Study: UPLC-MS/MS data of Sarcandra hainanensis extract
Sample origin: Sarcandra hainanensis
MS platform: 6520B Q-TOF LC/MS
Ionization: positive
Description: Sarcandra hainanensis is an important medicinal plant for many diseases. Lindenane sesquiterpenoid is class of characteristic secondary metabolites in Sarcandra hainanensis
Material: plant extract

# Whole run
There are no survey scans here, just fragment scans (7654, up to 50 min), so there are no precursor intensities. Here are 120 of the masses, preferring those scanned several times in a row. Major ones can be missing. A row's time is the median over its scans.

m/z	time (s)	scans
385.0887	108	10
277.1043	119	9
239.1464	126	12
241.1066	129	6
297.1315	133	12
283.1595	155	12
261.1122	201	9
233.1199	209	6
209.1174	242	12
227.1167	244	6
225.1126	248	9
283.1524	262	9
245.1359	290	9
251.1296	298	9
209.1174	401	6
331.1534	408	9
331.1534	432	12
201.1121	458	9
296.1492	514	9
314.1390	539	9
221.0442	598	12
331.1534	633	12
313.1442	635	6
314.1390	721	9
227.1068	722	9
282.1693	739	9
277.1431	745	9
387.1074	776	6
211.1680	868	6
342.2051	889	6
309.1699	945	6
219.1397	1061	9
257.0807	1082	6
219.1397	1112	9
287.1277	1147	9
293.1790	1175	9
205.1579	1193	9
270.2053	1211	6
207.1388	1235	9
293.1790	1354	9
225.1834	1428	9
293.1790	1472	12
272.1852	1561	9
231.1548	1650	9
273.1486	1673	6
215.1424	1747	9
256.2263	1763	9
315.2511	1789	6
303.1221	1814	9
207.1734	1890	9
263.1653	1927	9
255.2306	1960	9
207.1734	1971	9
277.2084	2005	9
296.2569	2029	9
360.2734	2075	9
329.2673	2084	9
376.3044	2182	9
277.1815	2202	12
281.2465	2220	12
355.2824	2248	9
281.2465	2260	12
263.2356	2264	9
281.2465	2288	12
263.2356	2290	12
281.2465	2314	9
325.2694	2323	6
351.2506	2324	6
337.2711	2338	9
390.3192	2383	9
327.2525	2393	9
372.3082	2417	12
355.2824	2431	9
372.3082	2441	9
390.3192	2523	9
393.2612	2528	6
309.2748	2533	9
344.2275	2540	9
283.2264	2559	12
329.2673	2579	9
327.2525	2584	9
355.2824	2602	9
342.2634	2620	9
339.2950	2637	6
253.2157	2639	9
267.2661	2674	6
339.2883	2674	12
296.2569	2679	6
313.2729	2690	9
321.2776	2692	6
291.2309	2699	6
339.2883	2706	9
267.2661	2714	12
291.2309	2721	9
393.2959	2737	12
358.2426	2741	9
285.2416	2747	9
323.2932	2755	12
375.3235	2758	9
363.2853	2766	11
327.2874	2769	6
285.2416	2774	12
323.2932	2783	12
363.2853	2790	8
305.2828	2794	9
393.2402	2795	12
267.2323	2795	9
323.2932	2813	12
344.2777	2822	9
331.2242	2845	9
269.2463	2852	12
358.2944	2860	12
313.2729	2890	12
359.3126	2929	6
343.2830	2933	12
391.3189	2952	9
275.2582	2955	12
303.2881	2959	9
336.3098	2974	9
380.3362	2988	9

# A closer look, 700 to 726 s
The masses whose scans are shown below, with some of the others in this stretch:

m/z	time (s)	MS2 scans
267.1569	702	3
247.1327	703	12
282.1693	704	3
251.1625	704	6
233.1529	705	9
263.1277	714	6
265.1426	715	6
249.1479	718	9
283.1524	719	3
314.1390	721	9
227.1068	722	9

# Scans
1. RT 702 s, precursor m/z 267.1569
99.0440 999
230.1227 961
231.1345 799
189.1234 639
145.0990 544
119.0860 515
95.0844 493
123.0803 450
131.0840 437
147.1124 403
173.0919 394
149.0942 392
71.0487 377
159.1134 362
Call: C15H23O4+; most likely C15H22O4 as [M+H]+. No structure assigned.
Chance of each structure:
CC1=COC2OC3(C)CCC4C(C)CCC1C24OO3 as [M+H]+ (23%)
Dihydroartemisinin, CC1CCC2C(C)C(O)OC3OC4(C)CCC1C32OO4 as [M+H-H2O]+ (19%)
something else (58%)
Annotated peaks:
71.0487 C4H7O+ (C11H16O3 lost)
95.0844 C7H11+ (C8H12O4 lost)
99.0440 C5H7O2+ (C10H16O2 lost)
119.0860 C9H11+ (C6H12O4 lost)
123.0803 C8H11O+ (C7H12O3 lost)
149.0942 C10H13O+ (C5H10O3 lost)

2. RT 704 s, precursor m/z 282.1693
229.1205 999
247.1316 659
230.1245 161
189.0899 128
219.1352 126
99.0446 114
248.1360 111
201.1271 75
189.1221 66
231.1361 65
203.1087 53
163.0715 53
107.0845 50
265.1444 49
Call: C15H24NO4+; most likely C15H20O4 as [M+NH4]+. No structure assigned.
Annotated peaks:
99.0446 C5H7O2+ (C10H17NO2 lost)
107.0845 C8H11+ (C7H13NO4 lost)
189.0899 C12H13O2+
201.1271 C14H17O+
219.1352 C14H19O2+ (CH5NO2 lost)
229.1205 C15H17O2+ (2 H2O + NH3 lost)
247.1316 C15H19O3+ (H2O + NH3 lost)
265.1444 C15H21O4+ (NH3 lost)

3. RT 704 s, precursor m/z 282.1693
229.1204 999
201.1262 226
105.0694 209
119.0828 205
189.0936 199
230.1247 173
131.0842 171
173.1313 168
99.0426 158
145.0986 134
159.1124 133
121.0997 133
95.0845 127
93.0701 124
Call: C15H24NO4+; most likely C15H20O4 as [M+NH4]+. No structure assigned.
Annotated peaks:
93.0701 C7H9+ (C8H15NO4 lost)
95.0845 C7H11+ (C8H13NO4 lost)
99.0426 C5H7O2+ (C10H17NO2 lost)
105.0694 C8H9+ (C7H15NO4 lost)
173.1313 C13H17+ (C2H7NO4 lost)
201.1262 C14H17O+
229.1204 C15H17O2+ (2 H2O + NH3 lost)

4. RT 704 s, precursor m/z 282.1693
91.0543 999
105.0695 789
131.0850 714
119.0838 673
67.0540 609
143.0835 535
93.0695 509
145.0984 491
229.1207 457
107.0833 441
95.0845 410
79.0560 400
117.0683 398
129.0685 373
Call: C15H24NO4+; most likely C15H20O4 as [M+NH4]+. No structure assigned.
Annotated peaks:
67.0540 C5H7+
91.0543 C7H7+ (C8H17NO4 lost)
93.0695 C7H9+ (C8H15NO4 lost)
95.0845 C7H11+ (C8H13NO4 lost)
105.0695 C8H9+ (C7H15NO4 lost)
117.0683 C9H9+ (C6H15NO4 lost)
119.0838 C9H11+ (C6H13NO4 lost)
143.0835 C11H11+
229.1207 C15H17O2+ (2 H2O + NH3 lost)

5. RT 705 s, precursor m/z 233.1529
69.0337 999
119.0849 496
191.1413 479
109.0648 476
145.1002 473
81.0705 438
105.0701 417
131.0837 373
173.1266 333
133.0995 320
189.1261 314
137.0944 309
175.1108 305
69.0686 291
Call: Composition C15H21O2+; not identified further.
Annotated peaks:
69.0337 C4H5O+ (C11H16O lost)
69.0686 C5H9+ (C10H12O2 lost)
81.0705 C6H9+ (C9H12O2 lost)
105.0701 C8H9+ (C7H12O2 lost)
109.0648 C7H9O+ (C8H12O lost)
119.0849 C9H11+ (C6H10O2 lost)
137.0944 C9H13O+ (C6H8O lost)
175.1108 C12H15O+ (C3H6O lost)
189.1261 C13H17O+ (C2H4O lost)
191.1413 C13H19O+ (C2H2O lost)

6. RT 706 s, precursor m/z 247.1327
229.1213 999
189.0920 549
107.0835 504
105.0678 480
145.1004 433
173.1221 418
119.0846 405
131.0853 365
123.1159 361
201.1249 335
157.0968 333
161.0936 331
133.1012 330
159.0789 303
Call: Composition C15H19O3+; not identified further.
Annotated peaks:
107.0835 C8H11+ (C7H8O3 lost)
119.0846 C9H11+ (C6H8O3 lost)
123.1159 C9H15+ (C6H4O3 lost)
159.0789 C11H11O+ (C4H8O2 lost)
201.1249 C14H17O+ (CH2O2 lost)
229.1213 C15H17O2+ (H2O lost)

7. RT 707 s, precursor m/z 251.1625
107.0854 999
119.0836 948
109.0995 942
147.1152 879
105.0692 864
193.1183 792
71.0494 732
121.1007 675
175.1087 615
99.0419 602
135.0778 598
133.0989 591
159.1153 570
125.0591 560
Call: C15H23O3+; most likely C15H22O3 as [M+H]+. No structure assigned.
Annotated peaks:
71.0494 C4H7O+ (C11H16O2 lost)
105.0692 C8H9+ (C7H14O3 lost)
107.0854 C8H11+ (C7H12O3 lost)
109.0995 C8H13+ (C7H10O3 lost)
119.0836 C9H11+ (C6H12O3 lost)
125.0591 C7H9O2+ (C8H14O lost)
147.1152 C11H15+ (C4H8O3 lost)
159.1153 C12H15+ (C3H8O3 lost)

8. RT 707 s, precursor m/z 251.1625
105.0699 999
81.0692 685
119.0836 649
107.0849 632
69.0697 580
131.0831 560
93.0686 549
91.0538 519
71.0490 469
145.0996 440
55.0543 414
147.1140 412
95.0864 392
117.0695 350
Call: C15H23O3+; most likely C15H22O3 as [M+H]+. No structure assigned.
Annotated peaks:
55.0543 C4H7+ (C11H16O3 lost)
69.0697 C5H9+ (C10H14O3 lost)
71.0490 C4H7O+ (C11H16O2 lost)
81.0692 C6H9+ (C9H14O3 lost)
91.0538 C7H7+ (C8H16O3 lost)
93.0686 C7H9+ (C8H14O3 lost)
95.0864 C7H11+ (C8H12O3 lost)
105.0699 C8H9+ (C7H14O3 lost)
107.0849 C8H11+ (C7H12O3 lost)
117.0695 C9H9+ (C6H14O3 lost)
119.0836 C9H11+ (C6H12O3 lost)

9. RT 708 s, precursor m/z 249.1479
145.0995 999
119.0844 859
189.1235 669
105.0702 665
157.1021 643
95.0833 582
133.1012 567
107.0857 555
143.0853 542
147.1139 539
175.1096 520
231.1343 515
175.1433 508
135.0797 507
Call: C15H21O3+; most likely C15H20O3 as [M+H]+. No structure assigned. Class: Prenol lipids. This scan alone may not settle the call.
Annotated peaks:
105.0702 C8H9+ (C7H12O3 lost)
107.0857 C8H11+ (C7H10O3 lost)
119.0844 C9H11+ (C6H10O3 lost)
135.0797 C9H11O+ (C6H10O2 lost)
143.0853 C11H11+ (C4H10O3 lost)
175.1096 C12H15O+ (C3H6O2 lost)

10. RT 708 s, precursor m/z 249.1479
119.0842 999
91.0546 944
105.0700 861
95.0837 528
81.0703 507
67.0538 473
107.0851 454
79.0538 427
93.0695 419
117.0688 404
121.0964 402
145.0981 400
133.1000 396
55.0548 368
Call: C15H21O3+; most likely C15H20O3 as [M+H]+. No structure assigned. Class: Prenol lipids.
Annotated peaks:
55.0548 C4H7+ (C11H14O3 lost)
67.0538 C5H7+ (C10H14O3 lost)
79.0538 C6H7+ (C9H14O3 lost)
81.0703 C6H9+ (C9H12O3 lost)
91.0546 C7H7+ (C8H14O3 lost)
93.0695 C7H9+ (C8H12O3 lost)
95.0837 C7H11+ (C8H10O3 lost)
105.0700 C8H9+ (C7H12O3 lost)
107.0851 C8H11+ (C7H10O3 lost)
117.0688 C9H9+ (C6H12O3 lost)
119.0842 C9H11+ (C6H10O3 lost)

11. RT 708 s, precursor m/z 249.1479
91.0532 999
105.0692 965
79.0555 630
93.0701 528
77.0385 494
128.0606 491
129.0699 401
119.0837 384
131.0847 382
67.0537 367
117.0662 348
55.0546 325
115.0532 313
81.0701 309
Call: C15H21O3+; most likely C15H20O3 as [M+H]+. No structure assigned.
Annotated peaks:
55.0546 C4H7+ (C11H14O3 lost)
67.0537 C5H7+ (C10H14O3 lost)
77.0385 C6H5+ (C9H16O3 lost)
81.0701 C6H9+ (C9H12O3 lost)
91.0532 C7H7+ (C8H14O3 lost)
93.0701 C7H9+ (C8H12O3 lost)
105.0692 C8H9+ (C7H12O3 lost)
115.0532 C9H7+ (C6H14O3 lost)
119.0837 C9H11+ (C6H10O3 lost)

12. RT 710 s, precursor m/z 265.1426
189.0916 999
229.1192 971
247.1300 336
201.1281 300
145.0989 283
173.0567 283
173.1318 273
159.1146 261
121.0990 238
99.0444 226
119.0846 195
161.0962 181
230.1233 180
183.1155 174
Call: Composition C15H21O4+; not identified further.
Annotated peaks:
99.0444 C5H7O2+ (C10H14O2 lost)
119.0846 C9H11+ (C6H10O4 lost)
159.1146 C12H15+ (C3H6O4 lost)
161.0962 C11H13O+ (C4H8O3 lost)
173.1318 C13H17+ (C2H4O4 lost)
183.1155 C14H15+
189.0916 C12H13O2+ (C3H8O2 lost)
201.1281 C14H17O+ (CH2O2 + H2O lost)
229.1192 C15H17O2+ (2 H2O lost)
247.1300 C15H19O3+ (H2O lost)

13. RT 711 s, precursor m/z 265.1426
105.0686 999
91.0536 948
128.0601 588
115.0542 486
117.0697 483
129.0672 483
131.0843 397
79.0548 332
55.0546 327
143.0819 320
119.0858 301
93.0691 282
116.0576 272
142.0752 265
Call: C15H21O4+; most likely C15H20O4 as [M+H]+. No structure assigned.
Chance of each structure for C15H20O4 [M+H]+:
C=C1C(=O)OCC1CC=C(C)CC1CC(C)C(=O)O1 (28%)
something else (72%)
Annotated peaks:
55.0546 C4H7+
79.0548 C6H7+ (C9H14O4 lost)
91.0536 C7H7+ (C8H14O4 lost)
93.0691 C7H9+ (C8H12O4 lost)
105.0686 C8H9+ (C7H12O4 lost)
115.0542 C9H7+ (C6H14O4 lost)
117.0697 C9H9+ (C6H12O4 lost)
119.0858 C9H11+ (C6H10O4 lost)

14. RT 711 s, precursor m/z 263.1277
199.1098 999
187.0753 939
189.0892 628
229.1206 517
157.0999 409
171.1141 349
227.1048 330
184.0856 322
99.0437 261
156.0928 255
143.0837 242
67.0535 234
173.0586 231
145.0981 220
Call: C15H19O4+; most likely C15H18O4 as [M+H]+. No structure assigned.
Annotated peaks:
67.0535 C5H7+ (C10H12O4 lost)
99.0437 C5H7O2+ (C10H12O2 lost)
143.0837 C11H11+ (C4H8O4 lost)
157.0999 C12H13+ (C3H6O4 lost)
173.0586 C11H9O2+ (C4H10O2 lost)
187.0753 C12H11O2+ (C3H8O2 lost)
189.0892 C12H13O2+ (C3H6O2 lost)
199.1098 C14H15O+ (CH2O2 + H2O lost)
227.1048 C15H15O2+ (2 H2O lost)

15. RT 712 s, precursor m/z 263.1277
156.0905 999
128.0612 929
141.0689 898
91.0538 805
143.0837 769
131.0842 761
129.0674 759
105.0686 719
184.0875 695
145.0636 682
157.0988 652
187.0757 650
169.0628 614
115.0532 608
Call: C15H19O4+; most likely C15H18O4 as [M+H]+. No structure assigned.
Annotated peaks:
91.0538 C7H7+ (C8H12O4 lost)
105.0686 C8H9+ (C7H10O4 lost)
115.0532 C9H7+ (C6H12O4 lost)
141.0689 C11H9+ (C4H10O4 lost)
143.0837 C11H11+ (C4H8O4 lost)
145.0636 C10H9O+ (C5H10O3 lost)
169.0628 C12H9O+
187.0757 C12H11O2+ (C3H8O2 lost)

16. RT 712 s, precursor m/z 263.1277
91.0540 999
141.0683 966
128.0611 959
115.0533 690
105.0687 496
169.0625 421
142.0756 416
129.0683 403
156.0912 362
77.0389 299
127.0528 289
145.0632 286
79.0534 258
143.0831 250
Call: C15H19O4+; most likely C15H18O4 as [M+H]+. No structure assigned.
Annotated peaks:
77.0389 C6H5+ (C9H14O4 lost)
79.0534 C6H7+ (C9H12O4 lost)
91.0540 C7H7+ (C8H12O4 lost)
105.0687 C8H9+ (C7H10O4 lost)
115.0533 C9H7+ (C6H12O4 lost)
127.0528 C10H7+ (C5H12O4 lost)
141.0683 C11H9+ (C4H10O4 lost)
145.0632 C10H9O+ (C5H10O3 lost)
169.0625 C12H9O+

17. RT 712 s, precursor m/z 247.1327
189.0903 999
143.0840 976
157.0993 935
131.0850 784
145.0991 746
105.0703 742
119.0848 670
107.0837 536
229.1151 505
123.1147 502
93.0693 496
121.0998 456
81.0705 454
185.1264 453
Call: Composition C15H19O3+; not identified further.
Annotated peaks:
81.0705 C6H9+ (C9H10O3 lost)
93.0693 C7H9+ (C8H10O3 lost)
105.0703 C8H9+ (C7H10O3 lost)
107.0837 C8H11+ (C7H8O3 lost)
119.0848 C9H11+ (C6H8O3 lost)
123.1147 C9H15+ (C6H4O3 lost)
143.0840 C11H11+ (C4H8O3 lost)
157.0993 C12H13+ (C3H6O3 lost)
189.0903 C12H13O2+ (C3H6O lost)

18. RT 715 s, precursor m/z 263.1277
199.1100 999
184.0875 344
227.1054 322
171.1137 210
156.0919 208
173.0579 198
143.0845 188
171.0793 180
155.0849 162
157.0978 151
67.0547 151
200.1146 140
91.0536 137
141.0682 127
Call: C15H19O4+; most likely C15H18O4 as [M+H]+. No structure assigned.
Annotated peaks:
67.0547 C5H7+ (C10H12O4 lost)
91.0536 C7H7+ (C8H12O4 lost)
141.0682 C11H9+ (C4H10O4 lost)
143.0845 C11H11+ (C4H8O4 lost)
155.0849 C12H11+ (C3H8O4 lost)
171.0793 C12H11O+ (C3H8O3 lost)
173.0579 C11H9O2+ (C4H10O2 lost)
199.1100 C14H15O+ (CH2O2 + H2O lost)
227.1054 C15H15O2+ (2 H2O lost)

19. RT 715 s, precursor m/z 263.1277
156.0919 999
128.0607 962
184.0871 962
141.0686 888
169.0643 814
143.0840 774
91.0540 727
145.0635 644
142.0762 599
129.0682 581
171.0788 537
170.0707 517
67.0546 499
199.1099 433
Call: C15H19O4+; most likely C15H18O4 as [M+H]+. No structure assigned. Class: Prenol lipids.
Annotated peaks:
67.0546 C5H7+ (C10H12O4 lost)
91.0540 C7H7+ (C8H12O4 lost)
141.0686 C11H9+ (C4H10O4 lost)
143.0840 C11H11+ (C4H8O4 lost)
145.0635 C10H9O+ (C5H10O3 lost)
169.0643 C12H9O+
171.0788 C12H11O+ (C3H8O3 lost)
199.1099 C14H15O+ (CH2O2 + H2O lost)

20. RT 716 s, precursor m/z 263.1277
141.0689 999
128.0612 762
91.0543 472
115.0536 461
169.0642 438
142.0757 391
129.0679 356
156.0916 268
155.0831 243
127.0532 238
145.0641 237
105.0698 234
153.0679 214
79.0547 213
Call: C15H19O4+; most likely C15H18O4 as [M+H]+. No structure assigned.
Annotated peaks:
79.0547 C6H7+ (C9H12O4 lost)
91.0543 C7H7+ (C8H12O4 lost)
105.0698 C8H9+ (C7H10O4 lost)
115.0536 C9H7+ (C6H12O4 lost)
127.0532 C10H7+ (C5H12O4 lost)
141.0689 C11H9+ (C4H10O4 lost)
145.0641 C10H9O+ (C5H10O3 lost)
153.0679 C12H9+
169.0642 C12H9O+

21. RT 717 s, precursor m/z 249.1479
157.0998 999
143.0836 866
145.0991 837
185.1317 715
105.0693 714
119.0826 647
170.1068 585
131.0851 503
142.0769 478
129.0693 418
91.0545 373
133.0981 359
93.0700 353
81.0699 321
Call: Composition C15H21O3+; not identified further.
Annotated peaks:
81.0699 C6H9+ (C9H12O3 lost)
91.0545 C7H7+ (C8H14O3 lost)
93.0700 C7H9+ (C8H12O3 lost)
105.0693 C8H9+ (C7H12O3 lost)
143.0836 C11H11+ (C4H10O3 lost)
157.0998 C12H13+ (C3H8O3 lost)
185.1317 C14H17+ (CH2O2 + H2O lost)

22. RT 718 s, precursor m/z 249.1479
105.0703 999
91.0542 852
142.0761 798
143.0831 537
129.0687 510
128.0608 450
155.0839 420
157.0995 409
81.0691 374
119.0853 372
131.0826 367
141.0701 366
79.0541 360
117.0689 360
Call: C15H21O3+; most likely C15H20O3 as [M+H]+. No structure assigned.
Annotated peaks:
79.0541 C6H7+ (C9H14O3 lost)
81.0691 C6H9+ (C9H12O3 lost)
91.0542 C7H7+ (C8H14O3 lost)
105.0703 C8H9+ (C7H12O3 lost)
117.0689 C9H9+ (C6H12O3 lost)
119.0853 C9H11+ (C6H10O3 lost)
155.0839 C12H11+
157.0995 C12H13+ (C3H8O3 lost)

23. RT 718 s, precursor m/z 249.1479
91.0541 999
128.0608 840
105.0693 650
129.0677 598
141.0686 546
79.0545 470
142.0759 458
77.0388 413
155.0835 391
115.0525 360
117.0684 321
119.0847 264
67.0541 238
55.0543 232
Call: C15H21O3+; most likely C15H20O3 as [M+H]+. No structure assigned. Class: Prenol lipids.
Annotated peaks:
55.0543 C4H7+ (C11H14O3 lost)
67.0541 C5H7+ (C10H14O3 lost)
77.0388 C6H5+ (C9H16O3 lost)
79.0545 C6H7+ (C9H14O3 lost)
91.0541 C7H7+ (C8H14O3 lost)
105.0693 C8H9+ (C7H12O3 lost)
115.0525 C9H7+ (C6H14O3 lost)
117.0684 C9H9+ (C6H12O3 lost)
119.0847 C9H11+ (C6H10O3 lost)
155.0835 C12H11+

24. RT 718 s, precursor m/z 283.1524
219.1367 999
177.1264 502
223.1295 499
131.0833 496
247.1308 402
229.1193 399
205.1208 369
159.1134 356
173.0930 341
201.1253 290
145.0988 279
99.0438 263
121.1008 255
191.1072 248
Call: Likely artemisinin, CC1CCC2C(C)C(=O)OC3OC4(C)CCC1C32OO4 or a close isomer (C15H22O5, [M+H]+).
Chance of each structure for C15H22O5 [M+H]+:
artemisinin, CC1CCC2C(C)C(=O)OC3OC4(C)CCC1C32OO4 (48%)
CC1CCC2C(C)C(=O)OC3C4CC1C23OOC4(C)O (11%)
CC1C(=O)OC2OC3(C)CCC4(C)CCCC1C24OO3 (8%)
CC1CCC2C(C)C(=O)OC23C2OOC(C)(CCC13)O2 (7%)
CC1CCC2C(C)C(=O)OC3OC4CC1C32OC4(C)O (6%)
something else (20%)
Annotated peaks:
99.0438 C5H7O2+ (C10H16O3 lost)
177.1264 C12H17O+ (C3H6O4 lost)
191.1072 C12H15O2+ (C3H8O3 lost)
201.1253 C14H17O+
205.1208 C13H17O2+ (C2H6O3 lost)
219.1367 C14H19O2+ (CH2O2 + H2O lost)
229.1193 C15H17O2+ (3 H2O lost)
247.1308 C15H19O3+ (2 H2O lost)

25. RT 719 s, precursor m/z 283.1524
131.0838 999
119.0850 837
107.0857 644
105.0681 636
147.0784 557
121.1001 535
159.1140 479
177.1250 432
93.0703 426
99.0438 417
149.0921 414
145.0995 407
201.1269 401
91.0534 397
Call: Likely artemisinin, CC1CCC2C(C)C(=O)OC3OC4(C)CCC1C32OO4 or a close isomer (C15H22O5, [M+H]+).
Chance of each structure for C15H22O5 [M+H]+:
artemisinin, CC1CCC2C(C)C(=O)OC3OC4(C)CCC1C32OO4 (48%)
CC1CCC2C(C)C(=O)OC3C4CC1C23OOC4(C)O (17%)
CC1CCC2C(C)C(=O)OC23C2OOC(C)(CCC13)O2 (7%)
CC1COC2OC3(C)CCC4C(C)C(=O)CC1C24OO3 (7%)
Artemisinin G, CC(=O)OC1OC(=O)C(C)C2CCC(C)C3CCOC132 (5%)
something else (16%)
Annotated peaks:
91.0534 C7H7+ (C8H16O5 lost)
93.0703 C7H9+ (C8H14O5 lost)
99.0438 C5H7O2+ (C10H16O3 lost)
105.0681 C8H9+ (C7H14O5 lost)
107.0857 C8H11+ (C7H12O5 lost)
119.0850 C9H11+ (C6H12O5 lost)
147.0784 C10H11O+ (C5H12O4 lost)
177.1250 C12H17O+ (C3H6O4 lost)
201.1269 C14H17O+

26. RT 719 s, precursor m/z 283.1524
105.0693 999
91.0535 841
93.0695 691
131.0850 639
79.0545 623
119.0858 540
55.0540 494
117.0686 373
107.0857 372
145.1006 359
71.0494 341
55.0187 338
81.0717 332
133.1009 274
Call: Composition C15H23O5+; not identified further.
Annotated peaks:
55.0187 C3H3O+
55.0540 C4H7+
71.0494 C4H7O+
79.0545 C6H7+
91.0535 C7H7+ (C8H16O5 lost)
93.0695 C7H9+ (C8H14O5 lost)
105.0693 C8H9+ (C7H14O5 lost)
107.0857 C8H11+ (C7H12O5 lost)
117.0686 C9H9+ (C6H14O5 lost)
119.0858 C9H11+ (C6H12O5 lost)

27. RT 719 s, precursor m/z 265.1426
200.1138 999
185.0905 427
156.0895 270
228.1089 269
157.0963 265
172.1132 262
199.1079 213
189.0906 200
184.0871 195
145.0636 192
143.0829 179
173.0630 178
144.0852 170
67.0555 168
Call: C15H21O4+; most likely C15H20O4 as [M+H]+. No structure assigned. Some main peaks are unassigned, so the spectrum may be mixed.

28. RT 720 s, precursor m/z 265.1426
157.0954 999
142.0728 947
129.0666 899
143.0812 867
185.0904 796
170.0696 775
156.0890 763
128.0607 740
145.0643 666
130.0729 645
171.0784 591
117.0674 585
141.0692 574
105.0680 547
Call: C15H21O4+; most likely C15H20O4 as [M+H]+. No structure assigned. Some main peaks are unassigned, so the spectrum may be mixed.

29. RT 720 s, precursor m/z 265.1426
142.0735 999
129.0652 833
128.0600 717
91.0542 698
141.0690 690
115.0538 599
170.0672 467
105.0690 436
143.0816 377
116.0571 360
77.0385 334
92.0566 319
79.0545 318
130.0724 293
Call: Composition C15H21O4+; not identified further. This scan alone may not settle the call. Some main peaks are unassigned, so the spectrum may be mixed.

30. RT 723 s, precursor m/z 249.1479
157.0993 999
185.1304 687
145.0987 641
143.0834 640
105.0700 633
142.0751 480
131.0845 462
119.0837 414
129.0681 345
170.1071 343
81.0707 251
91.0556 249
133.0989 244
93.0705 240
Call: C15H21O3+; most likely C15H20O3 as [M+H]+. No structure assigned. Class: Prenol lipids.
Annotated peaks:
81.0707 C6H9+ (C9H12O3 lost)
93.0705 C7H9+ (C8H12O3 lost)
105.0700 C8H9+ (C7H12O3 lost)
119.0837 C9H11+ (C6H10O3 lost)
143.0834 C11H11+ (C4H10O3 lost)
157.0993 C12H13+ (C3H8O3 lost)
185.1304 C14H17+ (CH2O2 + H2O lost)

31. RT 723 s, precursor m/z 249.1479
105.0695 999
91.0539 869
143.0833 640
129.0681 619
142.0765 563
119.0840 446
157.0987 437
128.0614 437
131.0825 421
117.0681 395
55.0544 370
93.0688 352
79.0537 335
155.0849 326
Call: C15H21O3+; most likely C15H20O3 as [M+H]+. No structure assigned.
Annotated peaks:
55.0544 C4H7+ (C11H14O3 lost)
79.0537 C6H7+ (C9H14O3 lost)
91.0539 C7H7+ (C8H14O3 lost)
93.0688 C7H9+ (C8H12O3 lost)
105.0695 C8H9+ (C7H12O3 lost)
117.0681 C9H9+ (C6H12O3 lost)
119.0840 C9H11+ (C6H10O3 lost)
143.0833 C11H11+ (C4H10O3 lost)
155.0849 C12H11+

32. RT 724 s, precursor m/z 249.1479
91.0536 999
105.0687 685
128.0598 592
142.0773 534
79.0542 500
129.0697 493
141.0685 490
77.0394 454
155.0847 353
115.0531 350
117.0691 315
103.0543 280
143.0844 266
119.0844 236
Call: C15H21O3+; most likely C15H20O3 as [M+H]+. No structure assigned.
Annotated peaks:
77.0394 C6H5+ (C9H16O3 lost)
79.0542 C6H7+ (C9H14O3 lost)
91.0536 C7H7+ (C8H14O3 lost)
103.0543 C8H7+ (C7H14O3 lost)
105.0687 C8H9+ (C7H12O3 lost)
115.0531 C9H7+ (C6H14O3 lost)
117.0691 C9H9+ (C6H12O3 lost)
119.0844 C9H11+ (C6H10O3 lost)
143.0844 C11H11+ (C4H10O3 lost)
155.0847 C12H11+

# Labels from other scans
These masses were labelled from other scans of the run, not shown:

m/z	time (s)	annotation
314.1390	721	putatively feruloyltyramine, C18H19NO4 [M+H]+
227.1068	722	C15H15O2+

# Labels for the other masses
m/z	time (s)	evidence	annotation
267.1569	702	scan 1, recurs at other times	probably C15H22O4 [M+H]+ (perhaps background, or a peak's tail)
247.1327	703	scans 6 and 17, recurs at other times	C15H19O3+ (perhaps background, or a peak's tail)
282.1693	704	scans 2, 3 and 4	probably C15H20O4 [M+NH4]+
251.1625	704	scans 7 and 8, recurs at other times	probably C15H22O3 [M+H]+ (perhaps background, or a peak's tail)
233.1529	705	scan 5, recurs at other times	C15H21O2+ (perhaps background, or a peak's tail)
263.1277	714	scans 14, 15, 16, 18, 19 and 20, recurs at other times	probably C15H18O4 [M+H]+ (perhaps background, or a peak's tail)
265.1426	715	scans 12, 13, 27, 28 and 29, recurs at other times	probably C15H20O4 [M+H]+ (perhaps background, or a peak's tail)
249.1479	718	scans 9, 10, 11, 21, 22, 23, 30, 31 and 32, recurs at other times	probably C15H20O3 [M+H]+ (perhaps background, or a peak's tail)
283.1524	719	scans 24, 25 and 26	likely artemisinin or an isomer, C15H22O5 [M+H]+